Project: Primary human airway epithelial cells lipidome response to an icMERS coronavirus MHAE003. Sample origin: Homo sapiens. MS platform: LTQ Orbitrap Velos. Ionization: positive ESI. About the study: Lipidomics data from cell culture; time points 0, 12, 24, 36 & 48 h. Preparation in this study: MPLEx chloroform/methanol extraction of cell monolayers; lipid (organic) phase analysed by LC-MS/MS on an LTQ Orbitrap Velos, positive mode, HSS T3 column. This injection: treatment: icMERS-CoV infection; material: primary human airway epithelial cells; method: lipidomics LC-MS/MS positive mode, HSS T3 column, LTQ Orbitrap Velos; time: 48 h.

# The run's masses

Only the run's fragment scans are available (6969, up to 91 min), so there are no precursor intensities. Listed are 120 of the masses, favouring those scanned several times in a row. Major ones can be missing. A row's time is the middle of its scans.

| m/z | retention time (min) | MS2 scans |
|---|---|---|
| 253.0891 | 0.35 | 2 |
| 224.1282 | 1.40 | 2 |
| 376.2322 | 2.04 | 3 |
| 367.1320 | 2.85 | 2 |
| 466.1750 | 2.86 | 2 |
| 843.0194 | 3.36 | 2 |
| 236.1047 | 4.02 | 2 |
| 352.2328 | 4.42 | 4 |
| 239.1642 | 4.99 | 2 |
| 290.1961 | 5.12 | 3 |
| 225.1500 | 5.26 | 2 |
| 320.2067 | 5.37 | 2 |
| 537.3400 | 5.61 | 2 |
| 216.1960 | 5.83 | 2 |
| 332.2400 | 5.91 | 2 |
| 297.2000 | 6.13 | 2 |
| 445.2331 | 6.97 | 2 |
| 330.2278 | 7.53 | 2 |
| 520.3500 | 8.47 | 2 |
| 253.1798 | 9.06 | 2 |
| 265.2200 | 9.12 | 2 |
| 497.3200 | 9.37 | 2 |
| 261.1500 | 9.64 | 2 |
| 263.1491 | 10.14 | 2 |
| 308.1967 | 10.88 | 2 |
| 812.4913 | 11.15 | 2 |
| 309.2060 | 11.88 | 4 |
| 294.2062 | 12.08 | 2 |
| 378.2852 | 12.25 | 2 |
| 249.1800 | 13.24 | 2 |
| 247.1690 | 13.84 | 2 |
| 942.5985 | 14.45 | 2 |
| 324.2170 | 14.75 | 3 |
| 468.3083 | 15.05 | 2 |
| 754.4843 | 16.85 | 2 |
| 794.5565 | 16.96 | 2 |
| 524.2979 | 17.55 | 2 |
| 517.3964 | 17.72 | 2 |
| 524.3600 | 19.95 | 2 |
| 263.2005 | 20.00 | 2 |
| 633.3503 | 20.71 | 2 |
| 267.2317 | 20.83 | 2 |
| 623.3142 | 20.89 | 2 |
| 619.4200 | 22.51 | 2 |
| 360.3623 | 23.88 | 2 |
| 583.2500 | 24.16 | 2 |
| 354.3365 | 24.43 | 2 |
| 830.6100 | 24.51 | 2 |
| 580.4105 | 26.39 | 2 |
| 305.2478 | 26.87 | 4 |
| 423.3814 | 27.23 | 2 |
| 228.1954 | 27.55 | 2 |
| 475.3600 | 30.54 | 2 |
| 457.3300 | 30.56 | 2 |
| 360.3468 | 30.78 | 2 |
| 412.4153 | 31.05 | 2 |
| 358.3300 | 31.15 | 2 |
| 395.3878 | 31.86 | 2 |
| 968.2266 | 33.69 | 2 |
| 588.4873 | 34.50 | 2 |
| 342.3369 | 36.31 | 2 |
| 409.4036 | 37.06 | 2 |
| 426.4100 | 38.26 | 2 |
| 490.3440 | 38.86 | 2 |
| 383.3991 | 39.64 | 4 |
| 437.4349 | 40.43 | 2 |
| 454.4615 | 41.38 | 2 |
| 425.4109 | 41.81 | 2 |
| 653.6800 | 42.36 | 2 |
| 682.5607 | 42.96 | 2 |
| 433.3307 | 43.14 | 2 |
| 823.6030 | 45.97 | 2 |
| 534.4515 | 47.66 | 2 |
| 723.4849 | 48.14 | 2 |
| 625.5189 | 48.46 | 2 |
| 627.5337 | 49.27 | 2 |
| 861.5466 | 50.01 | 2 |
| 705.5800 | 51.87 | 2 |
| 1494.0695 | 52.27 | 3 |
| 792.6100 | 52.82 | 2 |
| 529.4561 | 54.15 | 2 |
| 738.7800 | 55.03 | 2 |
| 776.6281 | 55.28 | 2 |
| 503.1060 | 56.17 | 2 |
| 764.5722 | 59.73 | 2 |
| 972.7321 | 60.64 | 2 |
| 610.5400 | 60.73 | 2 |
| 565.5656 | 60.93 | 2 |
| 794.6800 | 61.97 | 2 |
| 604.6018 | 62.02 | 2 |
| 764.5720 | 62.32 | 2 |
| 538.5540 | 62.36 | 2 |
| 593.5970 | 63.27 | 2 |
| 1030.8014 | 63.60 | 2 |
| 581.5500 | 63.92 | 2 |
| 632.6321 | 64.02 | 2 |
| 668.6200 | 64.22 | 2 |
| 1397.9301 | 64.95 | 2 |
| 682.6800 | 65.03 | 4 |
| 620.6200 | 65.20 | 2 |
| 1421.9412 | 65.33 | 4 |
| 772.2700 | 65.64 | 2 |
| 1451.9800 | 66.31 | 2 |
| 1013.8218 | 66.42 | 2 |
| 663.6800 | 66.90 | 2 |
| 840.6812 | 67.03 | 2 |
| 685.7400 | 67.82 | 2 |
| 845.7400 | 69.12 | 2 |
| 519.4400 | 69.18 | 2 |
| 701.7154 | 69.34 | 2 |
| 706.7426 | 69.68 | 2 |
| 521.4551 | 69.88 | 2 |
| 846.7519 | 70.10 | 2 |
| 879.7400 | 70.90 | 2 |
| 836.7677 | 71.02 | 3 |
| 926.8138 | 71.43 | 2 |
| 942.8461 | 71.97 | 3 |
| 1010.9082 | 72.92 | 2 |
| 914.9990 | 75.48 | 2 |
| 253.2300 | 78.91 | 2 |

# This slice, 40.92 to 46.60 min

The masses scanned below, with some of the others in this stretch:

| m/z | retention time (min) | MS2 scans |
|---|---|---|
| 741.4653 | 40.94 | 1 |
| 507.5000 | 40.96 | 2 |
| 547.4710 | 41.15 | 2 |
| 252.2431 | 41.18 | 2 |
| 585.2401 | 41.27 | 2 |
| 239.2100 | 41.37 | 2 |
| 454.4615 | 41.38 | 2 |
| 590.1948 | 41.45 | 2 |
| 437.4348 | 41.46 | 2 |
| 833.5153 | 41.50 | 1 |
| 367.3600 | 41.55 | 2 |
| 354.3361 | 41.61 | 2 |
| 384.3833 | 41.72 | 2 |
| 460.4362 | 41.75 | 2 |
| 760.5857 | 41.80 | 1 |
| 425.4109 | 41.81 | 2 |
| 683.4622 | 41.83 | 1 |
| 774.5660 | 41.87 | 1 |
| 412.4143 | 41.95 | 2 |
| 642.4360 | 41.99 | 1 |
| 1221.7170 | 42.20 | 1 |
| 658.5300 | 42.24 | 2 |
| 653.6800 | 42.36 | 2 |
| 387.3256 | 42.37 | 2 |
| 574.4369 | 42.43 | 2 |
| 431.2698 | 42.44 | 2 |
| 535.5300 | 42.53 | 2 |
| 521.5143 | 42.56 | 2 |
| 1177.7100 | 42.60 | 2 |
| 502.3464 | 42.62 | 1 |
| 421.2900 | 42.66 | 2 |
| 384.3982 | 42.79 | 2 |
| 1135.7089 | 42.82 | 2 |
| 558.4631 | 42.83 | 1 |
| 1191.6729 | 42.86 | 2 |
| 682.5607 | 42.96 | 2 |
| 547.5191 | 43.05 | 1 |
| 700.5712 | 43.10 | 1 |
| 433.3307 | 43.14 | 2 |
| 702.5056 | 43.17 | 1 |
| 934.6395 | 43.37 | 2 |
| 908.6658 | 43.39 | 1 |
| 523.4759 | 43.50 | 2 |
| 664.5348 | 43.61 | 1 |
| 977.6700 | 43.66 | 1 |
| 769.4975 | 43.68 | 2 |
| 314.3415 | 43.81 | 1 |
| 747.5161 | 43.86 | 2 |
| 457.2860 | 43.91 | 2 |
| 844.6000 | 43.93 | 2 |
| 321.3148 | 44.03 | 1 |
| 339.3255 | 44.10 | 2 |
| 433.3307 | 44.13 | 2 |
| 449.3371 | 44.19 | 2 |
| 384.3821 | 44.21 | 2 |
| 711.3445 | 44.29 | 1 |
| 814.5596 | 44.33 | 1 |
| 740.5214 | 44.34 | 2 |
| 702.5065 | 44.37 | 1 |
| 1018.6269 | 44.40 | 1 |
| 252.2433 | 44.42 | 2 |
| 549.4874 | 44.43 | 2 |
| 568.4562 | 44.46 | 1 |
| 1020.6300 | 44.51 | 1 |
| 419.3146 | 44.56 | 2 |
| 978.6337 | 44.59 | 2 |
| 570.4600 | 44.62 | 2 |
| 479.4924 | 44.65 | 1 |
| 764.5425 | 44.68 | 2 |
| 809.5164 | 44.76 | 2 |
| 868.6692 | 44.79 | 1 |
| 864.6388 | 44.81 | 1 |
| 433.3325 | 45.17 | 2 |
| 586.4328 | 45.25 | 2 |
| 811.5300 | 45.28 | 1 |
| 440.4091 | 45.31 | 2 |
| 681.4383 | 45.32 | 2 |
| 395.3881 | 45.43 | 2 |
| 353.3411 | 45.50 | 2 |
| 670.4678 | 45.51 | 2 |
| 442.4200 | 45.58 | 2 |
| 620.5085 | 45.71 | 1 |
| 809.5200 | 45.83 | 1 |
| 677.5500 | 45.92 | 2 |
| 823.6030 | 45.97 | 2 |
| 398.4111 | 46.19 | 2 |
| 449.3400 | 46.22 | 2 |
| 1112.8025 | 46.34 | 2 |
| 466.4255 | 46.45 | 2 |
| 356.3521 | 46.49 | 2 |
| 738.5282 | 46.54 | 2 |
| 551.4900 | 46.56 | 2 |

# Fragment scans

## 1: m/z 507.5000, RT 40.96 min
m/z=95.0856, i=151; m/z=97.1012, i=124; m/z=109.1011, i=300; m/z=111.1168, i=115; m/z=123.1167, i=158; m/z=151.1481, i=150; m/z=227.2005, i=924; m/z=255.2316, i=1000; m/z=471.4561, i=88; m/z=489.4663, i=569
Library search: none. Formula: undetermined. Low-mass fragments fit 151.1481 C11H19+, 123.1167 C9H15+, 111.1168 C8H15+, 109.1011 C8H13+, 97.1012 C7H13+, 95.0856 C7H11+.

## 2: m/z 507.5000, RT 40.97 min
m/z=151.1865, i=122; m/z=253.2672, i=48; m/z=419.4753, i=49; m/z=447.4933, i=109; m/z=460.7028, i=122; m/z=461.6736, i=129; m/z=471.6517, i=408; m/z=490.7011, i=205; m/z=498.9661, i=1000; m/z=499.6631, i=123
Likely inorganic or metal-containing ion.

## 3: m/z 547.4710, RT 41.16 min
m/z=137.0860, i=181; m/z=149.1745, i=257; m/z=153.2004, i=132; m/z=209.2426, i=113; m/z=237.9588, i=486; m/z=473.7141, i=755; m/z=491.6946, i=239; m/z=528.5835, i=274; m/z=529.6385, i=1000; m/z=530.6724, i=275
The ion is C35H63O4+. This scan alone may not settle the call.

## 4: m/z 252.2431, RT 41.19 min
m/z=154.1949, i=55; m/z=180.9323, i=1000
The ion is C15H30N3+. This scan alone may not settle the call. Some main peaks are unassigned, so the spectrum may be mixed.

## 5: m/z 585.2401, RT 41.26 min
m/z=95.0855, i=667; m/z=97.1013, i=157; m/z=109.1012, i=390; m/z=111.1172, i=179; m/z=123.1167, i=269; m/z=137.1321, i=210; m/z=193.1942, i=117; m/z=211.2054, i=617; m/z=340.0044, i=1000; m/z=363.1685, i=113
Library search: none. Formula: undetermined. Low-mass fragments fit 137.1321 C10H17+, 123.1167 C9H15+, 111.1172 C8H15+, 109.1012 C8H13+, 97.1013 C7H13+, 95.0855 C7H11+.

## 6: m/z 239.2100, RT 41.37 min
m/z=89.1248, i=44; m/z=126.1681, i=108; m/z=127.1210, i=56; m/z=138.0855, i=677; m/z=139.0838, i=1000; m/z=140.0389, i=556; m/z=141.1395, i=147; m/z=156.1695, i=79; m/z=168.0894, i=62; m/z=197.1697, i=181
The ion is C14H27N2O+. This scan alone may not settle the call. Some main peaks are unassigned, so the spectrum may be mixed.

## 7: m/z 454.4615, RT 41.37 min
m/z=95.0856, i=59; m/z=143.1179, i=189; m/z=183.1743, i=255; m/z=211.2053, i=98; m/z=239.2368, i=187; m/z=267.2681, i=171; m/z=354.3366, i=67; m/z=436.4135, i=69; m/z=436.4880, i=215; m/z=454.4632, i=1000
Ion formula probably C29H60NO2+. Another ion of the same compound would help confirm this.
Peak assignments:
95.0856: C7H11+
183.1743: C12H23O+
211.2053: C14H27O+
239.2368: C16H31O+
267.2681: C18H35O+
354.3366: C22H44NO2+
454.4632: C29H60NO2+ (precursor)

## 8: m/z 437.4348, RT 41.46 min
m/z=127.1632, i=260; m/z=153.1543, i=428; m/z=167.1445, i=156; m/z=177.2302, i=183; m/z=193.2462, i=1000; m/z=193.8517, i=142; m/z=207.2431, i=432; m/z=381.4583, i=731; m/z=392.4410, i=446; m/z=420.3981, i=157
The ion is C29H57O2+. This scan alone may not settle the call. Some main peaks are unassigned, so the spectrum may be mixed.

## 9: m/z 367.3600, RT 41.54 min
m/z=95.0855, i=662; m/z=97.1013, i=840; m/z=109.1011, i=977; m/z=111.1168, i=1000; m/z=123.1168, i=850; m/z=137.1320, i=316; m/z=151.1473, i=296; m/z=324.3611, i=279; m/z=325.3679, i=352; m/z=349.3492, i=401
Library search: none. Formula: undetermined. Mass differences fit H2O to 349.3492. Low-mass fragments fit 151.1473 C11H19+, 137.1320 C10H17+, 123.1168 C9H15+, 111.1168 C8H15+, 109.1011 C8H13+, 97.1013 C7H13+, 95.0855 C7H11+.

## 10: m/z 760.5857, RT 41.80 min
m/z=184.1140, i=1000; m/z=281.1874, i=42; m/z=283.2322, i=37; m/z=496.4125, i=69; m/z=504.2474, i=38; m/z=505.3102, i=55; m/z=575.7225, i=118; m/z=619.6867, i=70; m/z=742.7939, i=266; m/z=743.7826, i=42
Ion formula probably C42H83NO8P+. This scan alone may not settle the call. Some main peaks are unassigned, so the spectrum may be mixed.

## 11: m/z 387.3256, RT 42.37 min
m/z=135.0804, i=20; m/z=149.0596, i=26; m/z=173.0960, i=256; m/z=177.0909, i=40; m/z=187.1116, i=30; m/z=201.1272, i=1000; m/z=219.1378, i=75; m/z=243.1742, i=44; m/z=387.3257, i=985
Ion formula probably C26H43O2+.
Peak assignments:
173.0960: C12H13O+
201.1272: C14H17O+
219.1378: C14H19O2+
243.1742: C17H23O+
387.3257: C26H43O2+ (precursor)

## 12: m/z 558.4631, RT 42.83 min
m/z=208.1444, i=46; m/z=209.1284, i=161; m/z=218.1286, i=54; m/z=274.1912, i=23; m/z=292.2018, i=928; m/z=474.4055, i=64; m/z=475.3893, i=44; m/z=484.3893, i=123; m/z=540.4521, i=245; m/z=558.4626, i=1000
Ion C34H60N3O3+, likely [M+H]+ of C34H59N3O3; structure open.
Peak assignments:
208.1444: C11H18N3O+
209.1284: C11H17N2O2+
218.1286: C12H16N3O+
292.2018: C16H26N3O2+
474.4055: C29H52N3O2+ (loss of C5H8O)
475.3893: C29H51N2O3+ (loss of C5H9N)
484.3893: C30H50N3O2+ (loss of C4H10O)
540.4521: C34H58N3O2+ (loss of H2O)
558.4626: C34H60N3O3+ (precursor)

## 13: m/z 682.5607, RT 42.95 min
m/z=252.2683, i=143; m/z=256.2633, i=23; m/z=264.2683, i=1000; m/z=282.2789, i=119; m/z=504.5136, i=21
Ion C40H76NO7+, likely [M+H-H2O]+ of C40H77NO8; structure open.
Peak assignments:
252.2683: C17H34N+
264.2683: C18H34N+
282.2789: C18H36NO+

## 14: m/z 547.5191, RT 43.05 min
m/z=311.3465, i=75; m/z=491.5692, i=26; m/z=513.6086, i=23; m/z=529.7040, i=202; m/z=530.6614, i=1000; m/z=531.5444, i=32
Likely inorganic or metal-containing ion.

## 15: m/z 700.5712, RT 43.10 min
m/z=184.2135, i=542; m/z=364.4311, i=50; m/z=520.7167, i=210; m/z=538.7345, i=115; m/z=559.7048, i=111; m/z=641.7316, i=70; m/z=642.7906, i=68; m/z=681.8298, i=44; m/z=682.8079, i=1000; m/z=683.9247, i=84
Ion formula probably C40H78NO8+. Some main peaks are unassigned, so the spectrum may be mixed.

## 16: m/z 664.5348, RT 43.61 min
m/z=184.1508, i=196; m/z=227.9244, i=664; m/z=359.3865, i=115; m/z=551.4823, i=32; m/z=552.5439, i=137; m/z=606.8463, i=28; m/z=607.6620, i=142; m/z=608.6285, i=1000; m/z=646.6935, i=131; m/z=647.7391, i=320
Likely inorganic or metal-containing ion.

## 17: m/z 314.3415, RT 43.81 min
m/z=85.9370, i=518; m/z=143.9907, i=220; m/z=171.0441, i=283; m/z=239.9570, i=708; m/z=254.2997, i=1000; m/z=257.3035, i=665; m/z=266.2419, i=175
Ion formula probably C20H44NO+. Some main peaks are unassigned, so the spectrum may be mixed.

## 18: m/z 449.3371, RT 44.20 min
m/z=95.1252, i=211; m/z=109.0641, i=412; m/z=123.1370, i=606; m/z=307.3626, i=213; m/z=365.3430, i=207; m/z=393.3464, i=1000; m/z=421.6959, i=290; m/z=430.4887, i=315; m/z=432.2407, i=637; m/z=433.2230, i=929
Ion formula probably C26H45N2O4+.

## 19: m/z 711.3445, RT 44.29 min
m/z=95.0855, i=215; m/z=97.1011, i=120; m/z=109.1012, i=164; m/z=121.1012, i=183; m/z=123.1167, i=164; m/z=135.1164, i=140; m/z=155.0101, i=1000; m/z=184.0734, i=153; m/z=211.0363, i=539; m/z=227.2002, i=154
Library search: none. Formula: undetermined. Low-mass fragments fit 135.1164 C10H15+, 123.1167 C9H15+, 121.1012 C9H13+, 109.1012 C8H13+, 97.1011 C7H13+, 95.0855 C7H11+.

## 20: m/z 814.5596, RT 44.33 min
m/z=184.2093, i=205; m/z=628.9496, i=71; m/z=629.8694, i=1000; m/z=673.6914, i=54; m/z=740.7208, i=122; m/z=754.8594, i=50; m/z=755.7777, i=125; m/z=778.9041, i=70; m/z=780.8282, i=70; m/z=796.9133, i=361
Ion formula probably C44H81NO10P+. Another ion of the same compound would help confirm this. Some main peaks are unassigned, so the spectrum may be mixed.

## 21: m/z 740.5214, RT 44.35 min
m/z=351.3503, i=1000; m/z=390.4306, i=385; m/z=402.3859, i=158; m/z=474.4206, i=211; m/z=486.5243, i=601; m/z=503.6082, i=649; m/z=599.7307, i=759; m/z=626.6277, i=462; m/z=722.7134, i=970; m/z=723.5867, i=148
Tentatively the lipid PE 36:4 (C41H74NO8P, [M+H]+). Some main peaks are unassigned, so the spectrum may be mixed.

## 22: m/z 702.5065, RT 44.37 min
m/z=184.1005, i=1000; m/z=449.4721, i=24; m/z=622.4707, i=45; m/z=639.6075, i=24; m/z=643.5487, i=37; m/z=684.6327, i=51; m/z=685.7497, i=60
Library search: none. Ranked ion formulas (unconfirmed): C38H73NO8P+, score 0.50. Top candidate: [M+H]+ of C38H72NO8P.

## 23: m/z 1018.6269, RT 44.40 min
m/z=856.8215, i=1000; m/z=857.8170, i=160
Ion formula probably C50H93NNaO18+. This scan alone may not settle the call.

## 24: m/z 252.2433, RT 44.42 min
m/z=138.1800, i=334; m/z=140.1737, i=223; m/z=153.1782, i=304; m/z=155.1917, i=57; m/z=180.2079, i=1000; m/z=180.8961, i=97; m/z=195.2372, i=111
The ion is C15H30N3+. This scan alone may not settle the call. Some main peaks are unassigned, so the spectrum may be mixed.

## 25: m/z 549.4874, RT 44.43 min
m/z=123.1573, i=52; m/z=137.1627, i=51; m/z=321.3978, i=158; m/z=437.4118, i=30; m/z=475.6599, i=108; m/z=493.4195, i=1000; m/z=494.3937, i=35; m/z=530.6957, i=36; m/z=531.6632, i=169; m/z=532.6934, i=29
The ion is C35H65O4+. This scan alone may not settle the call. Some main peaks are unassigned, so the spectrum may be mixed.

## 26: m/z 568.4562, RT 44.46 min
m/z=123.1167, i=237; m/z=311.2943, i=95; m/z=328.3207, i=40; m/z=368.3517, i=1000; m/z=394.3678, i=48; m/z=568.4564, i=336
Ion formula probably C33H62NO6+.
Peak assignments:
123.1167: C9H15+
311.2943: C20H39O2+
368.3517: C23H46NO2+
394.3678: C25H48NO2+
568.4564: C33H62NO6+ (precursor)

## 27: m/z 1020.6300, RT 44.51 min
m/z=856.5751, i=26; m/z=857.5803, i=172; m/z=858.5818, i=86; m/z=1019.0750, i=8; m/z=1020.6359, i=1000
Ion formula probably C50H93NNaO18+. The selected precursor is its M+2 isotope peak.

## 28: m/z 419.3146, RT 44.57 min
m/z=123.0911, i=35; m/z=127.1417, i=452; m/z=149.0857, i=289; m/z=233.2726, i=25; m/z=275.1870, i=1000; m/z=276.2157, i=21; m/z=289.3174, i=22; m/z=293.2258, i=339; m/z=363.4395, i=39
The ion is C26H43O4+. This scan alone may not settle the call. Some main peaks are unassigned, so the spectrum may be mixed.

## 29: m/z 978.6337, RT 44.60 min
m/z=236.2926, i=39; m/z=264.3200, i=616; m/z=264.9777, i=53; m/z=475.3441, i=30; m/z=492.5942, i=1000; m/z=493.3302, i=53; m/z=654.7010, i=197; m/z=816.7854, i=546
The ion is C50H92NO17+. This scan alone may not settle the call. Some main peaks are unassigned, so the spectrum may be mixed.

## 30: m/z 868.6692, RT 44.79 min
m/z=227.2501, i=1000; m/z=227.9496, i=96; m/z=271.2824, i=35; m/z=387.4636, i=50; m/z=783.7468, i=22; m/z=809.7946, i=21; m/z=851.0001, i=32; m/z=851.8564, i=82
The ion is C46H94NO13+. This scan alone may not settle the call. Some main peaks are unassigned, so the spectrum may be mixed.

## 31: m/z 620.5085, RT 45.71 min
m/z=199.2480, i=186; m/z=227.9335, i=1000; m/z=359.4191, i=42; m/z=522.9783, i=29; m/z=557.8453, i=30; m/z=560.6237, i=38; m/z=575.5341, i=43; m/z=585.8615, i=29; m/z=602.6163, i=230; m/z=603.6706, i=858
Likely inorganic or metal-containing ion.

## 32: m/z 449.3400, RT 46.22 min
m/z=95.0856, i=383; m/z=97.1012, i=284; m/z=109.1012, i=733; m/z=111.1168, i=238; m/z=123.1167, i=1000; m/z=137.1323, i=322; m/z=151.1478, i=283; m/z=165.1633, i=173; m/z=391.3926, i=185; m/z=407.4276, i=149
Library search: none. Ranked ion formulas (unconfirmed): C31H45O2+, score 0.65. Under C31H45O2+: assigned product ions: 165.1633 C12H21+, 151.1478 C11H19+, 137.1323 C10H17+, 123.1167 C9H15+, 111.1168 C8H15+, 109.1012 C8H13+, 97.1012 C7H13+, 95.0856 C7H11+.

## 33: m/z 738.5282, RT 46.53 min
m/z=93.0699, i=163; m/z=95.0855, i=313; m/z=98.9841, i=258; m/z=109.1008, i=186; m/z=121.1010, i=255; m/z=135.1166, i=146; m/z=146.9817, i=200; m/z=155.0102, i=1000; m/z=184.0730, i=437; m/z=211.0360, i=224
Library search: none. Formula: undetermined. Low-mass fragments fit 135.1166 C10H15+, 121.1010 C9H13+, 109.1008 C8H13+, 95.0855 C7H11+, 93.0699 C7H9+.

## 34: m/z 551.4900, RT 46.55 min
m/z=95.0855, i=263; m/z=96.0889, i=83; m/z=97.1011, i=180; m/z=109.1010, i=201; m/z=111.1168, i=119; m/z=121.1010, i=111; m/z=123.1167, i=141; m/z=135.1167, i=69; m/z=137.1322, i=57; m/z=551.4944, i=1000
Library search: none. Formula: undetermined. Low-mass fragments fit 137.1322 C10H17+, 135.1167 C10H15+, 123.1167 C9H15+, 121.1010 C9H13+, 111.1168 C8H15+, 109.1010 C8H13+, 97.1011 C7H13+, 95.0855 C7H11+.

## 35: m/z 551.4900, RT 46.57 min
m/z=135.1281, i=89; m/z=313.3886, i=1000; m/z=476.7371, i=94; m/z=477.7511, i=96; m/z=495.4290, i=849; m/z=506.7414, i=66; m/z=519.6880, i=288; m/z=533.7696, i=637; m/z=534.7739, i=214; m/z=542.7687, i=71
Ion formula probably C35H65O4+. The selected precursor is its M+2 isotope peak.

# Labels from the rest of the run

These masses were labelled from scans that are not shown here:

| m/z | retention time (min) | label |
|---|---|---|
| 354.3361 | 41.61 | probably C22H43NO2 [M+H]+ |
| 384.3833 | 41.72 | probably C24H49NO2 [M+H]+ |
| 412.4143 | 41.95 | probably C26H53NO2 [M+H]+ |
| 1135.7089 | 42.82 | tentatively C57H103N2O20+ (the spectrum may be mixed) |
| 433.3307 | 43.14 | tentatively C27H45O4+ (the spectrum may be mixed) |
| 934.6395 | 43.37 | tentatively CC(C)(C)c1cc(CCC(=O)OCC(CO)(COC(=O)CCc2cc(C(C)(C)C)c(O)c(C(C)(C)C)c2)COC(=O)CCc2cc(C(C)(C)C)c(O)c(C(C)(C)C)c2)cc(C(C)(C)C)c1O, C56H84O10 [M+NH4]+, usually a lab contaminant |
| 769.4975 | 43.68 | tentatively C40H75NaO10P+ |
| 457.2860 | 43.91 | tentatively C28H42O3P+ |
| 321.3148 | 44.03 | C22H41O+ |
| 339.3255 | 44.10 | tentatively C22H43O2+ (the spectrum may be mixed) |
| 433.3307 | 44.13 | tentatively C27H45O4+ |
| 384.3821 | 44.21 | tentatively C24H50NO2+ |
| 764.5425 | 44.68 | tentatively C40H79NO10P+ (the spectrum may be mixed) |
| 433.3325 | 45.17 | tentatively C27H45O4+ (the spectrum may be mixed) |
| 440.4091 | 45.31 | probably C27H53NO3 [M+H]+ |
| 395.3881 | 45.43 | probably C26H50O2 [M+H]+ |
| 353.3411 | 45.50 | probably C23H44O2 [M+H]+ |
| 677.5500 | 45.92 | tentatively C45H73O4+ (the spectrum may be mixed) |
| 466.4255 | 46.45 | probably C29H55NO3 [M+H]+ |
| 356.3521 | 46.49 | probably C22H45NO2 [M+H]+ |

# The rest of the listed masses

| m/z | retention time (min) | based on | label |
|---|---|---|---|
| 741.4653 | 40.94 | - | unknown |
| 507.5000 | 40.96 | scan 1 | unknown |
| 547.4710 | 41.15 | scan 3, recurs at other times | probably C35H63O4+ (perhaps background, or a peak's tail) |
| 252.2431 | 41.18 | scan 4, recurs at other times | probably C15H30N3+ (the spectrum may be mixed) (perhaps background, or a peak's tail) |
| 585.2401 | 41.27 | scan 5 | unknown |
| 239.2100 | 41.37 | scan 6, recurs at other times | probably C14H27N2O+ (the spectrum may be mixed) (perhaps background, or a peak's tail) |
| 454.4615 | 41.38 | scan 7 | tentatively C29H60NO2+ |
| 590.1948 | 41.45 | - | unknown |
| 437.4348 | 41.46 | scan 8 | probably C29H57O2+ (the spectrum may be mixed) |
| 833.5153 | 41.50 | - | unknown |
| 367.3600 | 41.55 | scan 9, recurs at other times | unknown (perhaps background, or a peak's tail) |
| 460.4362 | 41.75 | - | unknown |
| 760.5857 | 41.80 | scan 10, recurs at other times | tentatively C42H83NO8P+ (the spectrum may be mixed) (perhaps background, or a peak's tail) |
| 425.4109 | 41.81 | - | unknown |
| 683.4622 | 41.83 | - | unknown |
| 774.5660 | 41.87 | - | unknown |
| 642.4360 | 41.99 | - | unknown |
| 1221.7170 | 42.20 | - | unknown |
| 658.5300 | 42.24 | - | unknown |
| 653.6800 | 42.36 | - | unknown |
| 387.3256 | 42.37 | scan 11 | tentatively C26H43O2+ |
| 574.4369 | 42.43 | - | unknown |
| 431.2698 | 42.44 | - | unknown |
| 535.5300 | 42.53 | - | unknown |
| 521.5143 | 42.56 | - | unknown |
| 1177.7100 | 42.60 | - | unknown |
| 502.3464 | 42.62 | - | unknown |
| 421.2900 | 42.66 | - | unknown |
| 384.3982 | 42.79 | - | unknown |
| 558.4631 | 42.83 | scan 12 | probably C34H59N3O3 [M+H]+ |
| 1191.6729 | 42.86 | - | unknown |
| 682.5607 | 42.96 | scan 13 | probably C40H77NO8 [M+H-H2O]+ |
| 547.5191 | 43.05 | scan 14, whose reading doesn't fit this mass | unknown |
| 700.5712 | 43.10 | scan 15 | tentatively C40H78NO8+ (the spectrum may be mixed) |
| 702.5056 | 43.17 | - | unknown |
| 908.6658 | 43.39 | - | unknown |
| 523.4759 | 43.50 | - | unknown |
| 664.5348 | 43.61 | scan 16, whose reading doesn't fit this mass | unknown |
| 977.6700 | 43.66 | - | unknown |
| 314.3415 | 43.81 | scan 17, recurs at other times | tentatively C20H44NO+ (the spectrum may be mixed) (perhaps background, or a peak's tail) |
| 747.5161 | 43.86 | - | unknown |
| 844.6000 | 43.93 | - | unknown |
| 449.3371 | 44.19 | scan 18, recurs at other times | tentatively C26H45N2O4+ (perhaps background, or a peak's tail) |
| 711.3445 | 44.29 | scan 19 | unknown |
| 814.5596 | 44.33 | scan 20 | tentatively C44H81NO10P+ (the spectrum may be mixed) |
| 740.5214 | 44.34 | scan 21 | tentatively PE 36:4, C41H74NO8P [M+H]+ (the spectrum may be mixed) |
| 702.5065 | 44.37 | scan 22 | unknown |
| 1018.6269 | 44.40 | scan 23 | tentatively C50H93NNaO18+ |
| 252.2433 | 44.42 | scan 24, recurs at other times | probably C15H30N3+ (the spectrum may be mixed) (perhaps background, or a peak's tail) |
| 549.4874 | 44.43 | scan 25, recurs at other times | probably C35H65O4+ (the spectrum may be mixed) (perhaps background, or a peak's tail) |
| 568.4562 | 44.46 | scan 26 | tentatively C33H62NO6+ |
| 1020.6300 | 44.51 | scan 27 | perhaps an isotope peak of C50H93NNaO18+ |
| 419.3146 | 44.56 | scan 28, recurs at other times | probably C26H43O4+ (the spectrum may be mixed) (perhaps background, or a peak's tail) |
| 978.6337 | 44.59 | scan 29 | probably C50H92NO17+ (the spectrum may be mixed) |
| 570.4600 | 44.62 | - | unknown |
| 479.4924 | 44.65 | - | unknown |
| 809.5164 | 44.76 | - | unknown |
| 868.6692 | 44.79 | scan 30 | probably C46H94NO13+ (the spectrum may be mixed) |
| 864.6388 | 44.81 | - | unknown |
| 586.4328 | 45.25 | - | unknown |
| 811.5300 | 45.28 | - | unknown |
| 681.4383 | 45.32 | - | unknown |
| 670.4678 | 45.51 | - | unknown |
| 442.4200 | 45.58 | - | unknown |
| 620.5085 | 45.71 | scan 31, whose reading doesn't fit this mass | unknown |
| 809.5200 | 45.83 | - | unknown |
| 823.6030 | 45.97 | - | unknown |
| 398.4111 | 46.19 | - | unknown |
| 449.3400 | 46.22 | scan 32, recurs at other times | unknown (perhaps background, or a peak's tail) |
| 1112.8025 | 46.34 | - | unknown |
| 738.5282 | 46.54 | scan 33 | unknown |
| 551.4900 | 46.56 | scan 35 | perhaps an isotope peak of C35H65O4+ |